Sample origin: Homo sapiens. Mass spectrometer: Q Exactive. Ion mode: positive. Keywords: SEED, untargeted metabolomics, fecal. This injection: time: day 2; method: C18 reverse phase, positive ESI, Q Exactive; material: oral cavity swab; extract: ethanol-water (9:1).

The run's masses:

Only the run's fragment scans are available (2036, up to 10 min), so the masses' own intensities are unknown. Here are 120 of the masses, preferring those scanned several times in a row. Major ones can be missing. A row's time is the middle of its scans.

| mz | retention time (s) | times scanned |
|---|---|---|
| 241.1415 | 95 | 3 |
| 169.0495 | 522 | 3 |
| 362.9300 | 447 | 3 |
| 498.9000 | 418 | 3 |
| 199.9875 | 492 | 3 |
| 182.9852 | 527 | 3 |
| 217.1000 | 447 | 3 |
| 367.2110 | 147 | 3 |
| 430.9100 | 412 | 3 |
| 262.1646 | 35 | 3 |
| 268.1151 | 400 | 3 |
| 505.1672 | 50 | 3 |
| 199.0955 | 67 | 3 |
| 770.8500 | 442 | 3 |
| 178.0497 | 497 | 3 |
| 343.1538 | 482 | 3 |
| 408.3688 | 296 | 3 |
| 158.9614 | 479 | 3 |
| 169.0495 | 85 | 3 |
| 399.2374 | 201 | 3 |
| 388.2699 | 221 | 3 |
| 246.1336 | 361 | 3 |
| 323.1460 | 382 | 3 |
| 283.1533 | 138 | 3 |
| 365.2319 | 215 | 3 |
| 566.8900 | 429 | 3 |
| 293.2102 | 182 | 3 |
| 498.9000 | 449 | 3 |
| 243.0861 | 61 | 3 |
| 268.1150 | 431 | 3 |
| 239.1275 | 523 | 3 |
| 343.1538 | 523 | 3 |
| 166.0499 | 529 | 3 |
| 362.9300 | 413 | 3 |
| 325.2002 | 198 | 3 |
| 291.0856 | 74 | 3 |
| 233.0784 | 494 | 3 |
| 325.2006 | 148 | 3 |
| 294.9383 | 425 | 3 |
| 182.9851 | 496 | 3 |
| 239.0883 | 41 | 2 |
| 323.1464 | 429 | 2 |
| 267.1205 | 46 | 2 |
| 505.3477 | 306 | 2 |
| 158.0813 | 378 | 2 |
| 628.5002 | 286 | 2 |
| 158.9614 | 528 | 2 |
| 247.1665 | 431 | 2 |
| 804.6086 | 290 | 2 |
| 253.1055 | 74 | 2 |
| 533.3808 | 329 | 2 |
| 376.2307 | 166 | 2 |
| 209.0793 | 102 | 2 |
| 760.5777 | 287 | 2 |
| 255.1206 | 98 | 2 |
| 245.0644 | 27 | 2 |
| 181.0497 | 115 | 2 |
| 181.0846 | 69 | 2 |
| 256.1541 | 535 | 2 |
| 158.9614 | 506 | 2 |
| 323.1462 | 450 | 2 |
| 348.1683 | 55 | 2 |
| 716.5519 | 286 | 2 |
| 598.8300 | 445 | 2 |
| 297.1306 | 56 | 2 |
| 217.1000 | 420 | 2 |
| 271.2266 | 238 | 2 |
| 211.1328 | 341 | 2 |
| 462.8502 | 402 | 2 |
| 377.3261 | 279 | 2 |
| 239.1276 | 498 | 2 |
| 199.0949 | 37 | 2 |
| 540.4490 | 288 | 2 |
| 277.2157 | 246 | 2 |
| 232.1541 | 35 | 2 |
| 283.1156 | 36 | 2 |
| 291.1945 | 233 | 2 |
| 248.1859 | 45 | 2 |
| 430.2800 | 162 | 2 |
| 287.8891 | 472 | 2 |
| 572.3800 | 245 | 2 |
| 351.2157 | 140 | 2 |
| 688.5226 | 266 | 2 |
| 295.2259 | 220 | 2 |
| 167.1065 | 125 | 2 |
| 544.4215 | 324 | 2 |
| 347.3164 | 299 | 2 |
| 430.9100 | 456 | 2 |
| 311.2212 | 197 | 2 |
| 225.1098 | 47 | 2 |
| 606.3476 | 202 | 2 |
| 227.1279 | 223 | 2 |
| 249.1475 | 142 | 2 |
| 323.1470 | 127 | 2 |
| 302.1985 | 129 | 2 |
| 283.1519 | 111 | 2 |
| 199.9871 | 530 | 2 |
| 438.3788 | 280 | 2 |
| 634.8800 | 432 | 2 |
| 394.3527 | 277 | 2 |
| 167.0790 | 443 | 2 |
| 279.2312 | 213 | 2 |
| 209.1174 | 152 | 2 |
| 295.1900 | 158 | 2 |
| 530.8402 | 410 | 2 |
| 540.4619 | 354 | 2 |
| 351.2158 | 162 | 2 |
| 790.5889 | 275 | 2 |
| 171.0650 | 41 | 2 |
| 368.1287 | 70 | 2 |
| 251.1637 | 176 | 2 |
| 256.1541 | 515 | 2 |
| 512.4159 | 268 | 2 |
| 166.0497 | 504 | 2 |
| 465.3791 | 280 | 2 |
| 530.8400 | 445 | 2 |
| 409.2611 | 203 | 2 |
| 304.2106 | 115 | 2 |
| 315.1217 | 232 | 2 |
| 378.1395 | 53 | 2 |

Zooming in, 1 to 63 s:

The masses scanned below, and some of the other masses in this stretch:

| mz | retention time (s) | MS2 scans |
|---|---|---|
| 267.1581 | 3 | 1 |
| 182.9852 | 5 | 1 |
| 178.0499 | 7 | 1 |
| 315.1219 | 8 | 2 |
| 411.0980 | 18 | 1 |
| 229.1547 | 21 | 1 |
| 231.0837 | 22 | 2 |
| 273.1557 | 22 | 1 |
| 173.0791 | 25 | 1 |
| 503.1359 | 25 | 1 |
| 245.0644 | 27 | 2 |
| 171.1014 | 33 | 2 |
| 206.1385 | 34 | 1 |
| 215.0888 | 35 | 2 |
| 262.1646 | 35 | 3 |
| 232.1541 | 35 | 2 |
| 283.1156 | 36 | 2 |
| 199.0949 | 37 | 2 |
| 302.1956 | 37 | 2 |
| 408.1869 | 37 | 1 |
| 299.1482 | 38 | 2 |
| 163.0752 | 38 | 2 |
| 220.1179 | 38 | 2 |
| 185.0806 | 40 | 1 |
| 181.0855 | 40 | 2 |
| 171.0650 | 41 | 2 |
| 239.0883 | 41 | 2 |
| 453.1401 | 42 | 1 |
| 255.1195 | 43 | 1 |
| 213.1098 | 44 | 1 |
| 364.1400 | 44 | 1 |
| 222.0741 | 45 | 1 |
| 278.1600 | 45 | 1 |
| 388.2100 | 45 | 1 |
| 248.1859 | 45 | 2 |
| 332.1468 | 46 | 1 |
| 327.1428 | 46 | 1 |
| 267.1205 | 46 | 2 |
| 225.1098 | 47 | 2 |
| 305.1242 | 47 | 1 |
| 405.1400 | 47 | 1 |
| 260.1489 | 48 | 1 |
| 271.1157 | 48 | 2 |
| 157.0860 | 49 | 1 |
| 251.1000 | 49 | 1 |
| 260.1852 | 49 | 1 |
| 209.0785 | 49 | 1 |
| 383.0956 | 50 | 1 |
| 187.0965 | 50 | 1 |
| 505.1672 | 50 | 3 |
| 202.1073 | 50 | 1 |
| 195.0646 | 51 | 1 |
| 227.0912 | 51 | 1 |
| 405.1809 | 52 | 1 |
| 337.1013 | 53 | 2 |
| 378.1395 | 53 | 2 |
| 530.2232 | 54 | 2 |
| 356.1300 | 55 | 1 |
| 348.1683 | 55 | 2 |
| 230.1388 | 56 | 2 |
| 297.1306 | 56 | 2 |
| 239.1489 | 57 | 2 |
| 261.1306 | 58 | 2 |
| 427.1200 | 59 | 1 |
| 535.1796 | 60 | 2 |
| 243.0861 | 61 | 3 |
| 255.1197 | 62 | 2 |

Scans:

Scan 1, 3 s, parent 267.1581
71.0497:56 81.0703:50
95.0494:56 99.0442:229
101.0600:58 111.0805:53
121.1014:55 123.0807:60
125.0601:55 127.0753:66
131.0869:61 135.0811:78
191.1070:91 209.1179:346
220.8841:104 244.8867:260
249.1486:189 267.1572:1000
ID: Assigned product ions: 249.1486 C15H21O3+, 209.1179 C12H17O3+, 191.1070 C12H15O2+, 127.0753 C7H11O2+, 101.0600 C5H9O2+, 99.0442 C5H7O2+. Likely formula C15H22O4 ([M+H]+, ion C15H23O4+). (p = 0.73).
Candidates for C15H22O4 [M+H]+, with the chance of each: CC1=COC2OC3(C)CCC4C(C)CCC1C24OO3 (0.21) | Deoxyartemisinin, CC1CCC2C(C)C(=O)OC3OC4(C)CCC1C32O4 (0.06) | CC1CC2(O)OOC(C)(C)C2=CC23OC2(C)CCC13 (0.05) | CC1C(=O)CCC2(C)C(=O)CC3OC(C)(C)OC3C12 (0.03) | not listed (0.65)

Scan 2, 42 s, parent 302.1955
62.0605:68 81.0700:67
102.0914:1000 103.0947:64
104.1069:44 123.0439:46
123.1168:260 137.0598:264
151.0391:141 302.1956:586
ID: Fragments: 137.0598 C8H9O2+, 102.0914 C5H12NO+. [M+H]+ of C15H27NO5; best candidate, uncertain: CC1(C)CC(OC(=O)CCC(=O)O)CC(C)(C)N1CCO. (p = 0.62).
Candidates for C15H27NO5 [M+H]+, with the chance of each: CC1(C)CC(OC(=O)CCC(=O)O)CC(C)(C)N1CCO (0.62) | CC1(C)CC(O)CC(C)(C)N1CCOC(=O)CCC(=O)O (0.05) | CCON1C(C)(C)CC(OC(=O)CCC(=O)O)CC1(C)C (0.04) | CC(O)N1C(C)(C)CC(OC(=O)CCC(=O)O)CC1(C)C (0.03) | not listed (0.26)

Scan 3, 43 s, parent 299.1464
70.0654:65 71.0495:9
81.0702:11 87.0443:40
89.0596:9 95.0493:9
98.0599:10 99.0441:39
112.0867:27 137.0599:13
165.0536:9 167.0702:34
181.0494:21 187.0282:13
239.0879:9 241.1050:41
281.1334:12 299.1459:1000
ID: Fragments with one fitting formula: 89.0596 C4H9O2+, 87.0443 C4H7O2+, 81.0702 C6H9+, 71.0495 C4H7O+, 70.0654 C4H8N+.

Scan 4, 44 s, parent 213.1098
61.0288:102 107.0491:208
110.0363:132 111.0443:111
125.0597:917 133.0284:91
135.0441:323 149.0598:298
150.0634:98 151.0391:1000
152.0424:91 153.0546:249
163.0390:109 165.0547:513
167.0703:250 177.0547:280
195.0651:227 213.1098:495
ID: Tentative composition C9H18NaO4+. This spectrum alone may not be enough to confirm it. Some main peaks are unassigned, so the spectrum may be mixed.

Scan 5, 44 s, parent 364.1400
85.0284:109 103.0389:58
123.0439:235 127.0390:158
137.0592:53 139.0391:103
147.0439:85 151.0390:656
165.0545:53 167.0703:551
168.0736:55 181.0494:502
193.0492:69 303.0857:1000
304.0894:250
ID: Fragments: 303.0857 C16H15O6+, 181.0494 C9H9O4+, 167.0703 C9H11O3+, 151.0390 C8H7O3+, 127.0390 C6H7O3+, 123.0439 C7H7O2+. Tentative composition C18H22NO7+. (p = 0.53)

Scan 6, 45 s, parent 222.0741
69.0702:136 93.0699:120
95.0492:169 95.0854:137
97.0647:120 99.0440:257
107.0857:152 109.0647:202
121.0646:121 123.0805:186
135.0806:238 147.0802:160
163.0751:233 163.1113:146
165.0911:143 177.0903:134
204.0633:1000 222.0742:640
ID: Likely formula C9H13NO4 ([M+Na]+, ion C9H13NNaO4+). This scan alone may not settle the call. (p = 0.72)

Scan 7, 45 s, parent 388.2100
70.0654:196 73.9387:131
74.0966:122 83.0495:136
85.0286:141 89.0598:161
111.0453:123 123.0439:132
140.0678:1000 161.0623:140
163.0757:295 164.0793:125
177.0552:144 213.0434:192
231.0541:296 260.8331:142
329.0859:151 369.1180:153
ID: Tentative composition C22H30NO5+. This scan alone may not settle the call.

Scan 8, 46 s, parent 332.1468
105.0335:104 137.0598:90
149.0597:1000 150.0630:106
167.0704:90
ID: Assigned ions: 167.0704 C9H11O3+, 149.0597 C9H9O2+, 137.0598 C8H9O2+, 105.0335 C7H5O+. [M+NH4]+ of C18H18O5; best candidate, uncertain: Diethylene glycol dibenzoate, O=C(OCCOCCOC(=O)c1ccccc1)c1ccccc1. (p = 0.68). Likely class: Benzene and substituted derivatives.
Candidates for C18H18O5 [M+NH4]+, with the chance of each: Diethylene glycol dibenzoate, O=C(OCCOCCOC(=O)c1ccccc1)c1ccccc1 (0.68) | not listed (0.32)

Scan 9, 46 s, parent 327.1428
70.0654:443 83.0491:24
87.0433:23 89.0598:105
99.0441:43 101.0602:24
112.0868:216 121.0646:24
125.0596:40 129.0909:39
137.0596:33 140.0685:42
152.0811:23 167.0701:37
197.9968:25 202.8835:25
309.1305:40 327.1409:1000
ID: Tentative formulas, best first: C10H24N4O6P+ 0.19. Fragments with one fitting formula: 152.0811 C7H10N3O+, 101.0602 C5H9O2+, 89.0598 C4H9O2+, 87.0433 C4H7O2+, 70.0654 C4H8N+.

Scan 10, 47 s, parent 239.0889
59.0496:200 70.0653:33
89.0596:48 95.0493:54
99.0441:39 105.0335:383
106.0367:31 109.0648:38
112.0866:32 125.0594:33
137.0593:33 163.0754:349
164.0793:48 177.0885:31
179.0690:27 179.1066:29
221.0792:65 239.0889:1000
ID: Tentative composition C10H16NaO5+. This scan alone may not settle the call. (p = 0.80)

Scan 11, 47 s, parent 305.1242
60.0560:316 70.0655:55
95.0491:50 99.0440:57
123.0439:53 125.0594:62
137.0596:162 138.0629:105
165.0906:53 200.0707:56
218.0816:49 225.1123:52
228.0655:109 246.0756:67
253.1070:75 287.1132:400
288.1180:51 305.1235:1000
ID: Tentative formulas, best first: C14H17N4O4+ 0.78. If right, neutral C14H16N4O4, [M+H]+. Losses from the precursor: H2O to 287.1132. Fragments with one fitting formula: 70.0655 C4H8N+.

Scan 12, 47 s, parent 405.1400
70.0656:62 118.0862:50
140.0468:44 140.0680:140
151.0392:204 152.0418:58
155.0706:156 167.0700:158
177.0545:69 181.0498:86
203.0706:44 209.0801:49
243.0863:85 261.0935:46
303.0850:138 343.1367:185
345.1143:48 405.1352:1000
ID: Losses from the precursor: C6H10O5 to 243.0863. Fragments with one fitting formula: 155.0706 C8H11O3+, 118.0862 C5H12NO2+, 70.0656 C4H8N+.

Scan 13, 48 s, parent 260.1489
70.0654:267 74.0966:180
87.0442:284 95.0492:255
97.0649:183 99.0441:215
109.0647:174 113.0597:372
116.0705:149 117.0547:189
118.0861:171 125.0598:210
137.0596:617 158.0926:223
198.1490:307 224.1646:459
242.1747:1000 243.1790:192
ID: The ion is C12H22NO5+. This scan alone may not settle the call. (p = 0.98)

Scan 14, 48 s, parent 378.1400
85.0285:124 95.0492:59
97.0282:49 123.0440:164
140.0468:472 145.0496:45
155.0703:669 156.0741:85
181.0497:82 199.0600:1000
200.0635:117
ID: Glucosyringic acid, COc1cc(C(=O)O)cc(OC)c1OC1OC(CO)C(O)C(O)C1O or a close isomer (C15H20O10, [M+NH4]+). (p = 0.94). Likely class: Tannins.
Candidates for C15H20O10 [M+NH4]+, with the chance of each: Glucosyringic acid, COc1cc(C(=O)O)cc(OC)c1OC1OC(CO)C(O)C(O)C1O (0.40) | Benzoic acid + 1O, 2MeO, O-Hex, COc1cc(C(=O)OC2OC(CO)C(O)C(O)C2O)cc(OC)c1O (0.12) | not listed (0.48)

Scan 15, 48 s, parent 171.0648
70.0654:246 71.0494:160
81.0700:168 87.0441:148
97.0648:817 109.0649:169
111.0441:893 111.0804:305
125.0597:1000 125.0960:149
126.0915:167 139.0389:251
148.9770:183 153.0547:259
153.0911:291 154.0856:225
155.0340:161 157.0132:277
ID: Losses from the precursor: H2O to 153.0547, CH2O2 to 125.0597, C2H4O2 to 111.0441, C2H2O3 to 97.0648. Fragments with one fitting formula: 87.0441 C4H7O2+, 81.0700 C6H9+, 71.0494 C4H7O+.

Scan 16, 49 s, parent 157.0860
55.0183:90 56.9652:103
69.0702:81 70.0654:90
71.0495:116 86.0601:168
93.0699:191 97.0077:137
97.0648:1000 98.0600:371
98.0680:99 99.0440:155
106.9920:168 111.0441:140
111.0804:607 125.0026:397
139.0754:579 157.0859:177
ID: Assigned product ions: 111.0804 C7H11O+, 97.0648 C6H9O+. Likely formula C8H12O3 ([M+H]+, ion C8H13O3+). (p = 0.86).
Candidates for C8H12O3 [M+H]+, with the chance of each: 6-(2-oxopropyl)oxan-2-one, CC(=O)CC1CCCC(=O)O1 (0.14) | 5-butanoyloxolan-2-one, CCCC(=O)C1CCC(=O)O1 (0.08) | 3-(3-oxobutyl)oxolan-2-one, CC(=O)CCC1CCOC1=O (0.04) | not listed (0.74)

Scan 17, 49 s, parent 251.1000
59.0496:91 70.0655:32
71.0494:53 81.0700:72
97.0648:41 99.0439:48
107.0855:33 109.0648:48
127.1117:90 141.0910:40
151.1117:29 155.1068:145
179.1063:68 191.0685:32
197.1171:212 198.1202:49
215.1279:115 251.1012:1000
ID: Likely formula C10H16N2O4 ([M+Na]+, ion C10H16N2NaO4+). Another ion of the same compound would help confirm this. (p = 0.70)

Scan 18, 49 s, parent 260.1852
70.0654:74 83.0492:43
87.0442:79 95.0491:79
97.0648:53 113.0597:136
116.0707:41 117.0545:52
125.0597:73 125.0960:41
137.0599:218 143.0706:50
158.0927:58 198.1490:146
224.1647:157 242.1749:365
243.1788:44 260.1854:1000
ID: The ion is C13H26NO4+. This scan alone may not settle the call. (p = 0.94)

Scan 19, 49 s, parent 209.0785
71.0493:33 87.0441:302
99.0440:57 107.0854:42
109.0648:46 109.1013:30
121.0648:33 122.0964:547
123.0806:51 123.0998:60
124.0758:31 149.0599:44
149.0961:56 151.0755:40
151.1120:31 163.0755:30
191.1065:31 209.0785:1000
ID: The ion is C9H14NaO4+. Another ion of the same compound would help confirm this.

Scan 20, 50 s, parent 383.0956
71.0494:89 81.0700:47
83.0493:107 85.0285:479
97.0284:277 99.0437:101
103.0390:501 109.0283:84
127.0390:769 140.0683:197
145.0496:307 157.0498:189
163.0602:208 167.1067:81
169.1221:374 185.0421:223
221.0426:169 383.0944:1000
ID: Elutes with scan 14, and together they fit one molecule, C15H20O10, as [M+NH4]+ there and [M+Na]+ here. That would make the ion C15H20NaO10+.

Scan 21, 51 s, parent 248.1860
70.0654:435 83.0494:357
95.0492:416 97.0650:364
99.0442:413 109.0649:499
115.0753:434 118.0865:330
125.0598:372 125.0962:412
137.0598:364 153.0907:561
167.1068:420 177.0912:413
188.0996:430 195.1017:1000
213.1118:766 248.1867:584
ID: The ion is C12H26NO4+. This scan alone may not settle the call. (p = 0.91)

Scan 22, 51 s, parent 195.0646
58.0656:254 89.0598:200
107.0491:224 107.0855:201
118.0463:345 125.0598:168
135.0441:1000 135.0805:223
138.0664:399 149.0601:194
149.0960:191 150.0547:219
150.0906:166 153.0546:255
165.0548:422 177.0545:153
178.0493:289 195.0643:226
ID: Peaks explained: 165.0548 C9H9O3+, 153.0546 C8H9O3+, 135.0441 C8H7O2+. Likely formula C10H10O4 ([M+H]+, ion C10H11O4+). (p = 0.77)

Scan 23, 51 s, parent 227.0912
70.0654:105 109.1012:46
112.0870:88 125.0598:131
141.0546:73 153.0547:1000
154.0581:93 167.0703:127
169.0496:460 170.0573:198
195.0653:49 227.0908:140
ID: Fragment formulas: 169.0496 C8H9O4+, 167.0703 C9H11O3+, 153.0547 C8H9O3+, 125.0598 C7H9O2+. Best formula C11H14O5 as [M+H]+; not identified further.

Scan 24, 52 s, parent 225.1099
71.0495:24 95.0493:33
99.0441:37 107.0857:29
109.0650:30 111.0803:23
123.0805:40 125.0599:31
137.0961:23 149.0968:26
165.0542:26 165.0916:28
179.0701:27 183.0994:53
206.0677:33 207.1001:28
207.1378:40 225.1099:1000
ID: Losses from the precursor: H2O to 207.1001, C2H2O to 183.0994. Fragments with one fitting formula: 71.0495 C4H7O+.

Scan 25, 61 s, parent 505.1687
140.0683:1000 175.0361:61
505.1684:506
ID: The ion is C23H30NaO11+. Another ion of the same compound would help confirm this. Some main peaks are unassigned, so the spectrum may be mixed.

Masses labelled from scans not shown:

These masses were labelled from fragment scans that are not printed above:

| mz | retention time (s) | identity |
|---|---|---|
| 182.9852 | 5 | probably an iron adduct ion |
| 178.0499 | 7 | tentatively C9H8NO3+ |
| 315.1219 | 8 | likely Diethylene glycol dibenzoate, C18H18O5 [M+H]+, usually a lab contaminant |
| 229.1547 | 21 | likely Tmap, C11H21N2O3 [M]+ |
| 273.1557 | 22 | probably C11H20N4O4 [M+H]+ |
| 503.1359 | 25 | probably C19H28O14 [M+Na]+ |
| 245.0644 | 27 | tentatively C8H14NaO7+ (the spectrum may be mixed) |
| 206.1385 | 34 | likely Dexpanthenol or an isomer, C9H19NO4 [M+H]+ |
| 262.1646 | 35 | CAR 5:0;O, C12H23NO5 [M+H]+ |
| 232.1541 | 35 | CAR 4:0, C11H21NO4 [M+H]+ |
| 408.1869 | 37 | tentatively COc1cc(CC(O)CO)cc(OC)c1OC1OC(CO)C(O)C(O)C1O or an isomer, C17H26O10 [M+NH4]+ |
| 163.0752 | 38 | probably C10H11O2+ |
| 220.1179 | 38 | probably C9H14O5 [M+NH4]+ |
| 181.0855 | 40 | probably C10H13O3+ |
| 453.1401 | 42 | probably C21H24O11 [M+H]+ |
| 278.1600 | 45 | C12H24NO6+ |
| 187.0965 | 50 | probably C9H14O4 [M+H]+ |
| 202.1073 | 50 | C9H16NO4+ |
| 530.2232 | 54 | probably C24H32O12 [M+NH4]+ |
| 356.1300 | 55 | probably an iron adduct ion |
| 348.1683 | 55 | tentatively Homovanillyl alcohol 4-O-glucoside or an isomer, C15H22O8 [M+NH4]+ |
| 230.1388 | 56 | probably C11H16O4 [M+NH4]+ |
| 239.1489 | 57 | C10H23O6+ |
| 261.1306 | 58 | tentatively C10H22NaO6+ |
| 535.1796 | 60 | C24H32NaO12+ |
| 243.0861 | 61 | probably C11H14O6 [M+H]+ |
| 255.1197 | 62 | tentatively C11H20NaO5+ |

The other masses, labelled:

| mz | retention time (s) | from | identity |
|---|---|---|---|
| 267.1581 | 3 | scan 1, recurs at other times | probably C15H22O4 [M+H]+ (perhaps background, or a peak's tail) |
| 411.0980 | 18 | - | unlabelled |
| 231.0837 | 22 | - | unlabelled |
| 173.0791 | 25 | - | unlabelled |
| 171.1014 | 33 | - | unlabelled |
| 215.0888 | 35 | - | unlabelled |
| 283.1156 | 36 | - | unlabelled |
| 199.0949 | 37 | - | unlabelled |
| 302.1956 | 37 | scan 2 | tentatively CC1(C)CC(OC(=O)CCC(=O)O)CC(C)(C)N1CCO, C15H27NO5 [M+H]+, usually a lab contaminant |
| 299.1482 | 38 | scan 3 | unlabelled |
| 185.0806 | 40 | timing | probably [M+H-H2O]+ of the molecule that gives 220.1179 (C9H14O5) |
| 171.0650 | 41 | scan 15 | unlabelled |
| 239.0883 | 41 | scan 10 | tentatively C10H16NaO5+ |
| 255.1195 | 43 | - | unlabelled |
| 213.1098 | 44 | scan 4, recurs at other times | tentatively C9H18NaO4+ (the spectrum may be mixed) (perhaps background, or a peak's tail) |
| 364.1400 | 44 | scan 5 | tentatively C18H22NO7+ |
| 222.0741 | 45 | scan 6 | probably C9H13NO4 [M+Na]+ |
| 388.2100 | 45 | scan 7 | tentatively C22H30NO5+ |
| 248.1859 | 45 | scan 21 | probably C12H26NO4+ |
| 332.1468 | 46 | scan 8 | tentatively Diethylene glycol dibenzoate, C18H18O5 [M+NH4]+, usually a lab contaminant |
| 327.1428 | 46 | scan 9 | unlabelled |
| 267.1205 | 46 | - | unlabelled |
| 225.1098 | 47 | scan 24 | unlabelled |
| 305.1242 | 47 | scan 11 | unlabelled |
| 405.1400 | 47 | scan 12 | unlabelled |
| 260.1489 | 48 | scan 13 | probably C12H22NO5+ |
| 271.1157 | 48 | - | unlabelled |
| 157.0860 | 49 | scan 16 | probably C8H12O3 [M+H]+ |
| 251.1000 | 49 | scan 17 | probably C10H16N2O4 [M+Na]+ |
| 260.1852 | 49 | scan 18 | probably C13H26NO4+ |
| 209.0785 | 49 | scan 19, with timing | probably [M+Na]+ of the molecule that gives 187.0965 (C9H14O4) |
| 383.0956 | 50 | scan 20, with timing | probably [M+Na]+ of the molecule that gives 378.1395 (Glucosyringic acid or an isomer) |
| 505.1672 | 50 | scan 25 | probably C23H30NaO11+ (the spectrum may be mixed) |
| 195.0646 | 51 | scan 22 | probably C10H10O4 [M+H]+ |
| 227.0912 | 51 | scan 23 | probably C11H14O5 [M+H]+ |
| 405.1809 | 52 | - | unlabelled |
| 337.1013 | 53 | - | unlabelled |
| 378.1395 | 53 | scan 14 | Glucosyringic acid or an isomer, C15H20O10 [M+NH4]+ |
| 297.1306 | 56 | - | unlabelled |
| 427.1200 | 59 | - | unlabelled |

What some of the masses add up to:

- At 38 s, 2 masses probably come from one molecule, C9H14O5: 220.1179 [M+NH4]+ and 185.0806 [M+H-H2O]+.
- At 50 s, 2 masses probably come from one molecule, C9H14O4: 187.0965 [M+H]+ and 209.0785 [M+Na]+.
- At 53 s, 2 masses probably come from one molecule, Glucosyringic acid or an isomer (C15H20O10): 378.1395 [M+NH4]+ and 383.0956 [M+Na]+.